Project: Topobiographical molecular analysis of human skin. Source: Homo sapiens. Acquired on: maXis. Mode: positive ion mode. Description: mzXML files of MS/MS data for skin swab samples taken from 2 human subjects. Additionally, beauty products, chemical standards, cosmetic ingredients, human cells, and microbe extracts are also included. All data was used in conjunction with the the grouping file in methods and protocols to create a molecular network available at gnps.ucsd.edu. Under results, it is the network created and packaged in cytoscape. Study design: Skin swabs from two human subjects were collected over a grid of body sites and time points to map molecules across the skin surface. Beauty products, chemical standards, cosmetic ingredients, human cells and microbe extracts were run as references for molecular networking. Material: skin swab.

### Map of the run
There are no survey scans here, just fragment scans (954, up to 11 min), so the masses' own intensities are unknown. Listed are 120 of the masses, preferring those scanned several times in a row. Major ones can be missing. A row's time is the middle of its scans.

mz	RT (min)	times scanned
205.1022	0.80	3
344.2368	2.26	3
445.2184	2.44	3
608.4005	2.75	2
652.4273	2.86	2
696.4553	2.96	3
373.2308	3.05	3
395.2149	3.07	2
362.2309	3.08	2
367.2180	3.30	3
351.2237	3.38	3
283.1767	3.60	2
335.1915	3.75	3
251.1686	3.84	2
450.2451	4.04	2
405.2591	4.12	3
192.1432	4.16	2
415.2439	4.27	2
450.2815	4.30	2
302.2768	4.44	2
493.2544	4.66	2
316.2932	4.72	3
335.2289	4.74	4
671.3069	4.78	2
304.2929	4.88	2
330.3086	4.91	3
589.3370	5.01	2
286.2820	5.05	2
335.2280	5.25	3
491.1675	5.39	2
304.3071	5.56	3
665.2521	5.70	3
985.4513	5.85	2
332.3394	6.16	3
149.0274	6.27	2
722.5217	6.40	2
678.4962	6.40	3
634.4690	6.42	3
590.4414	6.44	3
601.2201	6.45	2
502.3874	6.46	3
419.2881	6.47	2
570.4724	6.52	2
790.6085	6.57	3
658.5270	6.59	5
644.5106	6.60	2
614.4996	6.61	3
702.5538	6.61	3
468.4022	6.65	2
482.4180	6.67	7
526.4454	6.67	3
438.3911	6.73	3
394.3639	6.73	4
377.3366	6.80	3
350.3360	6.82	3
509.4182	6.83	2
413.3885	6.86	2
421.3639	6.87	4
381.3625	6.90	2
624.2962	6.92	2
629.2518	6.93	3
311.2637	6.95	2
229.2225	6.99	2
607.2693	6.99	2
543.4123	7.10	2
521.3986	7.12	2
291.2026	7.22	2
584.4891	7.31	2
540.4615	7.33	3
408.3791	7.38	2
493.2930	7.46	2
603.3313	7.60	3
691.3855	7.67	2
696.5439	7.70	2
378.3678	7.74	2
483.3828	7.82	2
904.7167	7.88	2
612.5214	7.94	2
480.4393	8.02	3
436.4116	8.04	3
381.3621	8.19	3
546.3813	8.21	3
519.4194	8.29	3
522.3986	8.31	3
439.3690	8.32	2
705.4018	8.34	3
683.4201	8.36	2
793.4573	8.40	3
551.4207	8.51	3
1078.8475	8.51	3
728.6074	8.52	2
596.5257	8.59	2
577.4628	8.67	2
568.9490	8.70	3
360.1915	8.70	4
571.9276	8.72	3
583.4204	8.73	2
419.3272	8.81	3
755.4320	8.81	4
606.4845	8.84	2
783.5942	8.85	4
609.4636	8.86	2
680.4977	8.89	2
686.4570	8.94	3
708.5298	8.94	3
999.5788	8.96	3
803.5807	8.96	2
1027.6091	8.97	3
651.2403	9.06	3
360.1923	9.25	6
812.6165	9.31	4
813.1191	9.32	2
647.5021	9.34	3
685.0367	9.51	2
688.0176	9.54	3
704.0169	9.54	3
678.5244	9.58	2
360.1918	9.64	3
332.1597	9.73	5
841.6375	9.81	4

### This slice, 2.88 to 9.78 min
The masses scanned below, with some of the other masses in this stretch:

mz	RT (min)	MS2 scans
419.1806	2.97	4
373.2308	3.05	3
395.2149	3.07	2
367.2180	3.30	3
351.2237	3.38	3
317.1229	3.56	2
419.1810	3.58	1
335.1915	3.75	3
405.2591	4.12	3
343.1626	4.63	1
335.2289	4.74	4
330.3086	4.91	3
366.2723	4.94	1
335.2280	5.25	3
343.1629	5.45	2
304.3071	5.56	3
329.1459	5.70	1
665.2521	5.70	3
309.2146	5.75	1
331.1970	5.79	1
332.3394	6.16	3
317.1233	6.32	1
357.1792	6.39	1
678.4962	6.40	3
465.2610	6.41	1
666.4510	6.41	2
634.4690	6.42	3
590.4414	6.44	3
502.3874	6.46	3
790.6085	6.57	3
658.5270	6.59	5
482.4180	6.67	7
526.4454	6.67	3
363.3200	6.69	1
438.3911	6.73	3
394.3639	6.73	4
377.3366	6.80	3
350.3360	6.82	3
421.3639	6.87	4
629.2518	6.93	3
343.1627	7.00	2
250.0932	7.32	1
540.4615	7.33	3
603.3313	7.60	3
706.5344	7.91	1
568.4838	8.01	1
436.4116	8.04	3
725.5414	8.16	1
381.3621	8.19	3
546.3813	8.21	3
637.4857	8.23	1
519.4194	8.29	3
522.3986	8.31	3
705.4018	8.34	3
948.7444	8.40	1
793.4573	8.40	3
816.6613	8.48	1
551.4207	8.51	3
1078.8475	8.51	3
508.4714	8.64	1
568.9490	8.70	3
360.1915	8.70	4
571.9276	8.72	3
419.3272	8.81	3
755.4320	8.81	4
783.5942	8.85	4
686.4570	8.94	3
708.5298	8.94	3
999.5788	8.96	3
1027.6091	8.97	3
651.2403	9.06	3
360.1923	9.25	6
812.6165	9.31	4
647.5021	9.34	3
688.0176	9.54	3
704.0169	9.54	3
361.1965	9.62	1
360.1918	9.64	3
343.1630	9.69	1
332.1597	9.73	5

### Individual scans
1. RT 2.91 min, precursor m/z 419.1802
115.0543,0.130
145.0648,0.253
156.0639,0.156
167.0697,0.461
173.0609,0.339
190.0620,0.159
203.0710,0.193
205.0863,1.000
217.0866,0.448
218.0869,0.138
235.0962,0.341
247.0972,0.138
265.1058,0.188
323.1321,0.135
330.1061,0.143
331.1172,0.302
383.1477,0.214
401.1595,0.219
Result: Likely metal adduct ion. Estimated probability 0.55.

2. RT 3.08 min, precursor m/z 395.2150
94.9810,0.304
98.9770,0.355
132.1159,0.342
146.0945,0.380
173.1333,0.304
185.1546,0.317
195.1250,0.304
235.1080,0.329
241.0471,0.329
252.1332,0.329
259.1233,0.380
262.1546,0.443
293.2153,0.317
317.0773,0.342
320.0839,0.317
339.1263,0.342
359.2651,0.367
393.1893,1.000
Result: Ion formula probably C21H27N6O2+. A better scan would help confirm this.

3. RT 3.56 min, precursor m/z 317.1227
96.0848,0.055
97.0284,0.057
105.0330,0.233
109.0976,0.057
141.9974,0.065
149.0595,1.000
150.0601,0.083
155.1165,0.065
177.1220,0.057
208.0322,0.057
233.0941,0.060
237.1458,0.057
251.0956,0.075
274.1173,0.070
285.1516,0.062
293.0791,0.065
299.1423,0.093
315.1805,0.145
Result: Ion formula probably C14H21O8+. This spectrum alone may not be enough to confirm it. Estimated probability 0.59.
Peaks:
- 97.0284 C5H5O2+
- 105.0330 C7H5O+
- 149.0595 C9H9O2+

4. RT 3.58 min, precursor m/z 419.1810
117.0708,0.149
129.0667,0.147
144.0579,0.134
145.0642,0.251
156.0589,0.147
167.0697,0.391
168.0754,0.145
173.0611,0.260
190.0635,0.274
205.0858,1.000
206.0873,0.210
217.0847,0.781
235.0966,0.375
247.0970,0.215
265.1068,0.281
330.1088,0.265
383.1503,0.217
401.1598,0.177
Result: Likely metal adduct ion. Estimated probability 0.55.

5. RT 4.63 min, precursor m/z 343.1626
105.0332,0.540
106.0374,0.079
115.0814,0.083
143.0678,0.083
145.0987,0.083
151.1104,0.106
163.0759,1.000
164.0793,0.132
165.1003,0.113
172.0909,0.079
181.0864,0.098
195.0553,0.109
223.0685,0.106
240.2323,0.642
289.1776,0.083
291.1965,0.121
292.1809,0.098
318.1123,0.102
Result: C19H23N2O4+; most likely C19H22N2O4 as [M+H]+. No structure assigned. A better scan would help confirm this. Estimated probability 0.72.
Peaks:
- 105.0332 C7H5O+
- 143.0678 C7H11O3+
- 145.0987 C11H13+
- 151.1104 C10H15O+
- 163.0759 C10H11O2+
- 165.1003 C9H13N2O+
- 181.0864 C10H13O3+
- 195.0553 C12H7N2O+
- 223.0685 C10H11N2O4+

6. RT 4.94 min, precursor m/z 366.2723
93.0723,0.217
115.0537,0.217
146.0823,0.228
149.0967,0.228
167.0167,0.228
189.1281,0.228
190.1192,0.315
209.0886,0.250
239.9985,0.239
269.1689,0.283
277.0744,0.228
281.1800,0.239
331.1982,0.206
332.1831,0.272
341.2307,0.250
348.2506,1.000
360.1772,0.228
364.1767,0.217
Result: Ion formula probably C20H36N3O3+. A better scan would help confirm this.

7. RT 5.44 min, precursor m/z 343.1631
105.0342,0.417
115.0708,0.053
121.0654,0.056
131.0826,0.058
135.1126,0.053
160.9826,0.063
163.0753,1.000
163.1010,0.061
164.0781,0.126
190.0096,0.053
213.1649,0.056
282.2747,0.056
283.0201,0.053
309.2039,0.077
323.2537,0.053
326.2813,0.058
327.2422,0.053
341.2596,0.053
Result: Ion formula probably C19H23N2O4+. A better scan would help confirm this. Estimated probability 0.79.
Peaks:
- 105.0342 C7H5O+
- 121.0654 C8H9O+
- 131.0826 C5H11N2O2+
- 135.1126 C5H15N2O2+
- 163.0753 C10H11O2+
- 213.1649 C16H21+

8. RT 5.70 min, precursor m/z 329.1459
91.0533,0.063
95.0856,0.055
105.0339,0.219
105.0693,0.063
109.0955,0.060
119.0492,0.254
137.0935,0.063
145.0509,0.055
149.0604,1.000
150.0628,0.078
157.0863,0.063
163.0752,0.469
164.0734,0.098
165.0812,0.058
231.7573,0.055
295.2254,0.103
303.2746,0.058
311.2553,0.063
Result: Ion formula probably C18H21N2O4+. A better scan would help confirm this. Estimated probability 0.71.
Peaks:
- 91.0533 C7H7+
- 95.0856 C7H11+
- 105.0339 C7H5O+
- 105.0693 C8H9+
- 119.0492 C8H7O+
- 137.0935 C9H13O+
- 149.0604 C9H9O2+
- 157.0863 C8H13O3+
- 163.0752 C10H11O2+

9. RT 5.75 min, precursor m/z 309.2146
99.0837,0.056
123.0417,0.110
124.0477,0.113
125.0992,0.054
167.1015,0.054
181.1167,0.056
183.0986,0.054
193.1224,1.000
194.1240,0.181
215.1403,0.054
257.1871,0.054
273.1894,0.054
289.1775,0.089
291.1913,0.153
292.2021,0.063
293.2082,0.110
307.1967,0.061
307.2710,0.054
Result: Ion formula probably C17H29N2O3+. A better scan would help confirm this. Estimated probability 0.76.
Peaks:
- 123.0417 C7H7O2+
- 183.0986 C10H15O3+
- 193.1224 C12H17O2+
- 257.1871 C13H25N2O3+

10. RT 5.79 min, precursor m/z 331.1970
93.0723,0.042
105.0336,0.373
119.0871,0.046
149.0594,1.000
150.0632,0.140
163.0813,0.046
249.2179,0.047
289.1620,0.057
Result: Ion formula probably C17H28N2NaO3+. Another ion of the same compound would help confirm this. Estimated probability 0.61.
Peaks:
- 105.0336 C7H5O+
- 149.0594 C9H9O2+
- 163.0813 C7H12N2NaO+

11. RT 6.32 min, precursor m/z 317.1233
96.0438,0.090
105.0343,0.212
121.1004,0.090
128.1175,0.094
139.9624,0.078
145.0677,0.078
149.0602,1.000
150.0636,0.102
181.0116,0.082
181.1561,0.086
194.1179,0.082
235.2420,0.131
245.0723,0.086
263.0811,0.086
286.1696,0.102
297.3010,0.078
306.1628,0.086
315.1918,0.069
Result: Ion formula probably C14H21O8+. This spectrum alone may not be enough to confirm it. Estimated probability 0.60.
Peaks:
- 105.0343 C7H5O+
- 121.1004 C9H13+
- 149.0602 C9H9O2+

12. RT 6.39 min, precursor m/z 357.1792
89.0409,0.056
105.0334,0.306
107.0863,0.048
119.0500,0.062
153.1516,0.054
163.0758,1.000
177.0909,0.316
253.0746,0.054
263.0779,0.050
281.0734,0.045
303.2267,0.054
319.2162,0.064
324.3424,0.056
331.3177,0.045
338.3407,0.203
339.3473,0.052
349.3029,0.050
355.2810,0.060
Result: Ion formula probably C20H25N2O4+. Estimated probability 0.81.
Peaks:
- 105.0334 C7H5O+
- 107.0863 C8H11+
- 119.0500 C8H7O+
- 163.0758 C10H11O2+
- 177.0909 C11H13O2+

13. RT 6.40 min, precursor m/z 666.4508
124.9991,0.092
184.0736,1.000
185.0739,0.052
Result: Ion formula probably C37H65NO7P+.
Peaks:
- 124.9991 C2H6O4P+

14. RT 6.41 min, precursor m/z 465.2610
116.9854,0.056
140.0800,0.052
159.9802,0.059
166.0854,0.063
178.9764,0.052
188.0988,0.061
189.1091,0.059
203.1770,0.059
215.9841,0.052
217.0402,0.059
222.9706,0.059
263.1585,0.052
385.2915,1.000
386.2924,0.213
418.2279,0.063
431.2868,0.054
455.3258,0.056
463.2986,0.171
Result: Ion formula probably C20H43NaO8P+. Another ion of the same compound would help confirm this. Estimated probability 0.53.
Peaks:
- 189.1091 C9H17O4+
- 385.2915 C20H42NaO5+

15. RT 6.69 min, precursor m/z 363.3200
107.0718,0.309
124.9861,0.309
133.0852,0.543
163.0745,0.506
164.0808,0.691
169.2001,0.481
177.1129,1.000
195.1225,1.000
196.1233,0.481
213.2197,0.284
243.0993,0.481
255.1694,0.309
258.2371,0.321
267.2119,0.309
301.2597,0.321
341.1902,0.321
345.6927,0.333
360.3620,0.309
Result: Ion formula probably C19H43N2O4+. Another ion of the same compound would help confirm this.

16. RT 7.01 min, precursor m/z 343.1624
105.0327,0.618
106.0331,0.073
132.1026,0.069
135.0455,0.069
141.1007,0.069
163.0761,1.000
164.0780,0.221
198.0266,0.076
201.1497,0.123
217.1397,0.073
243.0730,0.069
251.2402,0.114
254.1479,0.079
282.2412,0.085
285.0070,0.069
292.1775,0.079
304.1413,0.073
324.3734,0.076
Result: Ion formula probably C19H23N2O4+. A better scan would help confirm this. Estimated probability 0.77.
Peaks:
- 105.0327 C7H5O+
- 132.1026 C6H14NO2+
- 141.1007 C7H13N2O+
- 163.0761 C10H11O2+
- 243.0730 C13H11N2O3+

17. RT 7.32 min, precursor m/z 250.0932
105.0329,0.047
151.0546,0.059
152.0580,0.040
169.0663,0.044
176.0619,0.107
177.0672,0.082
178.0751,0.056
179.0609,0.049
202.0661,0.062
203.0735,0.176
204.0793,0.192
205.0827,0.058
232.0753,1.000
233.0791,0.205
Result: Likely metal adduct ion. Estimated probability 0.75.

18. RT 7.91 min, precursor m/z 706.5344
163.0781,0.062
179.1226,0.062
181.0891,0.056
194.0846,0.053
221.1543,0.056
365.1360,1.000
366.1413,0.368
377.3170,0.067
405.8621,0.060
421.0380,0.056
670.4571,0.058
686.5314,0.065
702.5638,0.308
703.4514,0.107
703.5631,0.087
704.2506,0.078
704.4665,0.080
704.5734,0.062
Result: Ion formula probably C38H77NO8P+. A better scan would help confirm this.

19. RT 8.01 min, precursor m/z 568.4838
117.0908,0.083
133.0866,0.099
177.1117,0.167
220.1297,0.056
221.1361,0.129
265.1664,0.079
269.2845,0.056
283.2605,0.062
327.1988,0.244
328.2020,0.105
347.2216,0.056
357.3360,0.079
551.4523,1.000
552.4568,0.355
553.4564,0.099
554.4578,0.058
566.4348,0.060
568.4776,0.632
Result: Tentatively CCCCCCCCCCCCCCCCOCCOCCOCCOCCOCCOCCOCCO or a related isomer (C30H62O8, [M+NH4]+). Estimated probability 0.52.
Peaks:
- 117.0908 C6H13O2+
- 269.2845 C18H37O+
- 283.2605 C18H35O2+
- 327.1988 C14H31O8+
- 551.4523 C30H63O8+
- 568.4776 C30H66NO8+ (precursor)

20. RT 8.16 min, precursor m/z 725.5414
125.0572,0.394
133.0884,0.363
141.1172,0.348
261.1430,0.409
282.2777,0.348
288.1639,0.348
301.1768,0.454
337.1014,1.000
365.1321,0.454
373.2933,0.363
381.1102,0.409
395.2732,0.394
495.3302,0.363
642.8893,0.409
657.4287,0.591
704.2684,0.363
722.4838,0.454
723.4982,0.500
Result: Ion formula probably C38H77O12+. A better scan would help confirm this.

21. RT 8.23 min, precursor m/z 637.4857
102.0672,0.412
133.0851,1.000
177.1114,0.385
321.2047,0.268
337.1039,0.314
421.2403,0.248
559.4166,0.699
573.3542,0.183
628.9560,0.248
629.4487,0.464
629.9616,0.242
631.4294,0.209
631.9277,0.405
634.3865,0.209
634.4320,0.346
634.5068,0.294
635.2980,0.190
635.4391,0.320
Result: Ion formula probably C34H69O10+. Another ion of the same compound would help confirm this.

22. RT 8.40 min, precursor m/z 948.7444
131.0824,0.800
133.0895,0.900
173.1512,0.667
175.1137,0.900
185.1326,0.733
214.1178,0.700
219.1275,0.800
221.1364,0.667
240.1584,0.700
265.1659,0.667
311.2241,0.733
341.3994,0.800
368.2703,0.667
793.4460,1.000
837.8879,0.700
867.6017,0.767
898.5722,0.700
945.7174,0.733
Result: Ion formula probably C56H103NO8P+. Estimated probability 0.58.
Peaks:
- 173.1512 C10H21O2+
- 185.1326 C14H17+
- 214.1178 C7H21NO4P+
- 240.1584 C13H22NO3+

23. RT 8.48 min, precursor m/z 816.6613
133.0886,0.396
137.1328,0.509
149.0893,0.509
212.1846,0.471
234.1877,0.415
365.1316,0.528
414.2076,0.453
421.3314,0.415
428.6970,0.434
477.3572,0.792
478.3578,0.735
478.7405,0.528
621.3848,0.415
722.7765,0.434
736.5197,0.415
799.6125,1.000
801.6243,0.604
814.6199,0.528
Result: Ion formula probably C46H90NO10+. A better scan would help confirm this.

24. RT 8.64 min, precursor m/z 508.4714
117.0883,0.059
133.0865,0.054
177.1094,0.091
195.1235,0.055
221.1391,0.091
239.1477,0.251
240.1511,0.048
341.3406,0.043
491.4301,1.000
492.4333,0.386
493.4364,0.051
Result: Ion formula probably C32H62NO3+. A better scan would help confirm this.

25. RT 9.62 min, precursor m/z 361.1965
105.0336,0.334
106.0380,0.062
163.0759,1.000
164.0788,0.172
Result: Ion formula probably C16H29N2O7+. Another ion of the same compound would help confirm this. Estimated probability 0.59.
Peaks:
- 105.0336 C7H5O+
- 163.0759 C10H11O2+

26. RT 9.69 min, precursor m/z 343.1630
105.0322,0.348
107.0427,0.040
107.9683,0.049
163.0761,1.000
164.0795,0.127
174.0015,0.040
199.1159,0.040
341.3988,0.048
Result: Ion formula probably C19H23N2O4+. A better scan would help confirm this. Estimated probability 0.68.
Peaks:
- 105.0322 C7H5O+
- 107.0427 C2H7N2O3+
- 163.0761 C10H11O2+

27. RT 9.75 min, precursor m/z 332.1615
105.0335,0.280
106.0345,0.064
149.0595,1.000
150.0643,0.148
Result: C16H27ClNO4+; most likely C16H23ClO4 as [M+NH4]+. No structure assigned. A better scan would help confirm this. Estimated probability 0.82.
Possible structures for C16H23ClO4 [M+NH4]+ (probability):
- O=C(OCCOCCOCCCCCCl)c1ccccc1 (in silico) (0.17)
- other (0.83)
Peaks:
- 105.0335 C7H5O+
- 149.0595 C9H9O2+

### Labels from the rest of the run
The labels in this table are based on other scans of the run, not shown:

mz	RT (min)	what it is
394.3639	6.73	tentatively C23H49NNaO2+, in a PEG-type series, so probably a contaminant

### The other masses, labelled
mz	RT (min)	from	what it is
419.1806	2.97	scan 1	probably a metal adduct ion
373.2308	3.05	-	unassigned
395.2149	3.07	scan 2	tentatively C21H27N6O2+
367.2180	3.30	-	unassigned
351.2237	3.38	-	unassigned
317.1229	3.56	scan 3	tentatively C14H21O8+
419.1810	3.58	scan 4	probably a metal adduct ion
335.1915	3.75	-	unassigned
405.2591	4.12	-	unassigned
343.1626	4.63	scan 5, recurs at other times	probably C19H22N2O4 [M+H]+ (perhaps background, or a peak's tail)
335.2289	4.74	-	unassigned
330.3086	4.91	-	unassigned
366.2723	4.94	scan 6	tentatively C20H36N3O3+
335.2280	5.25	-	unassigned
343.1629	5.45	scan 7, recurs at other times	tentatively C19H23N2O4+ (perhaps background, or a peak's tail)
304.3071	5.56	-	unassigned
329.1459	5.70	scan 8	tentatively C18H21N2O4+
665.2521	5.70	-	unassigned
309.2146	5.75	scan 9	tentatively C17H29N2O3+
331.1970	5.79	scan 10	tentatively C17H28N2NaO3+
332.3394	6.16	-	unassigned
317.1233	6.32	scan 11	tentatively C14H21O8+
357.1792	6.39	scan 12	tentatively C20H25N2O4+
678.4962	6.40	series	probably a PEG-type polymer or detergent, in a series 44.026 Da apart in neutral mass
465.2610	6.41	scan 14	tentatively C20H43NaO8P+
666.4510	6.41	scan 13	tentatively C37H65NO7P+
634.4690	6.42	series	probably a PEG-type polymer or detergent, in a series 44.026 Da apart in neutral mass
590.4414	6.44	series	probably a PEG-type polymer or detergent, in a series 44.026 Da apart in neutral mass
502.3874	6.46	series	probably a PEG-type polymer or detergent, in a series 44.026 Da apart in neutral mass
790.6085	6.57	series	probably a PEG-type polymer or detergent, in a series 44.026 Da apart in neutral mass
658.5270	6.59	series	probably a PEG-type polymer or detergent, in a series 44.026 Da apart in neutral mass
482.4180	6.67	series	probably a PEG-type polymer or detergent, in a series 44.026 Da apart in neutral mass
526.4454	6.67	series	probably a PEG-type polymer or detergent, in a series 44.026 Da apart in neutral mass
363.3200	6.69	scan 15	tentatively C19H43N2O4+
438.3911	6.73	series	probably a PEG-type polymer or detergent, in a series 44.026 Da apart in neutral mass
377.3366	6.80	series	probably a PEG-type polymer or detergent, in a series 44.026 Da apart in neutral mass
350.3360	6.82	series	probably a PEG-type polymer or detergent, in a series 44.026 Da apart in neutral mass
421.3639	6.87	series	probably a PEG-type polymer or detergent, in a series 44.026 Da apart in neutral mass
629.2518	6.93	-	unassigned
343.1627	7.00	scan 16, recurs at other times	tentatively C19H23N2O4+ (perhaps background, or a peak's tail)
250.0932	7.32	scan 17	probably a metal adduct ion
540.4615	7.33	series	probably a PEG-type polymer or detergent, in a series 44.026 Da apart in neutral mass
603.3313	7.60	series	probably a PEG-type polymer or detergent, in a series 44.026 Da apart in neutral mass
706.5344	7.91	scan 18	tentatively C38H77NO8P+
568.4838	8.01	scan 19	tentatively CCCCCCCCCCCCCCCCOCCOCCOCCOCCOCCOCCOCCO or an isomer, C30H62O8 [M+NH4]+, usually a lab contaminant
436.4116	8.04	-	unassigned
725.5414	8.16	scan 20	tentatively C38H77O12+
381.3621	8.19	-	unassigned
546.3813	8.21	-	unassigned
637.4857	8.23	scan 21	tentatively C34H69O10+, in a PEG-type series, so probably a contaminant
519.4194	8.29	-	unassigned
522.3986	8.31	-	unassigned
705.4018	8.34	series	probably a PEG-type polymer or detergent, in a series 44.026 Da apart in neutral mass
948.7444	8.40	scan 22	tentatively C56H103NO8P+, in a PEG-type series, so probably a contaminant
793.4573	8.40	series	probably a PEG-type polymer or detergent, in a series 44.026 Da apart in neutral mass
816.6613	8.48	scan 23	tentatively C46H90NO10+, in a PEG-type series, so probably a contaminant
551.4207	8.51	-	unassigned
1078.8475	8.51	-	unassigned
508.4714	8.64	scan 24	tentatively C32H62NO3+
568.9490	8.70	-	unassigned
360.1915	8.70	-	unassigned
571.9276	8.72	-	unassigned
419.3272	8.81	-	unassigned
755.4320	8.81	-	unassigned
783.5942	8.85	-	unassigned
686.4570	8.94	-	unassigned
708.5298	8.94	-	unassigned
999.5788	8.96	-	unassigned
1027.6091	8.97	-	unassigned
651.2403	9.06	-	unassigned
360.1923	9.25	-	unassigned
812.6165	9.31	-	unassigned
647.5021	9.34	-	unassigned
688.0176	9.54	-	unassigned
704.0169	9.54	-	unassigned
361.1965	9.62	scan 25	tentatively C16H29N2O7+
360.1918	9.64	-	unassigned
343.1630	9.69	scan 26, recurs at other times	tentatively C19H23N2O4+ (perhaps background, or a peak's tail)
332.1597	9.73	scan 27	probably C16H23ClO4 [M+NH4]+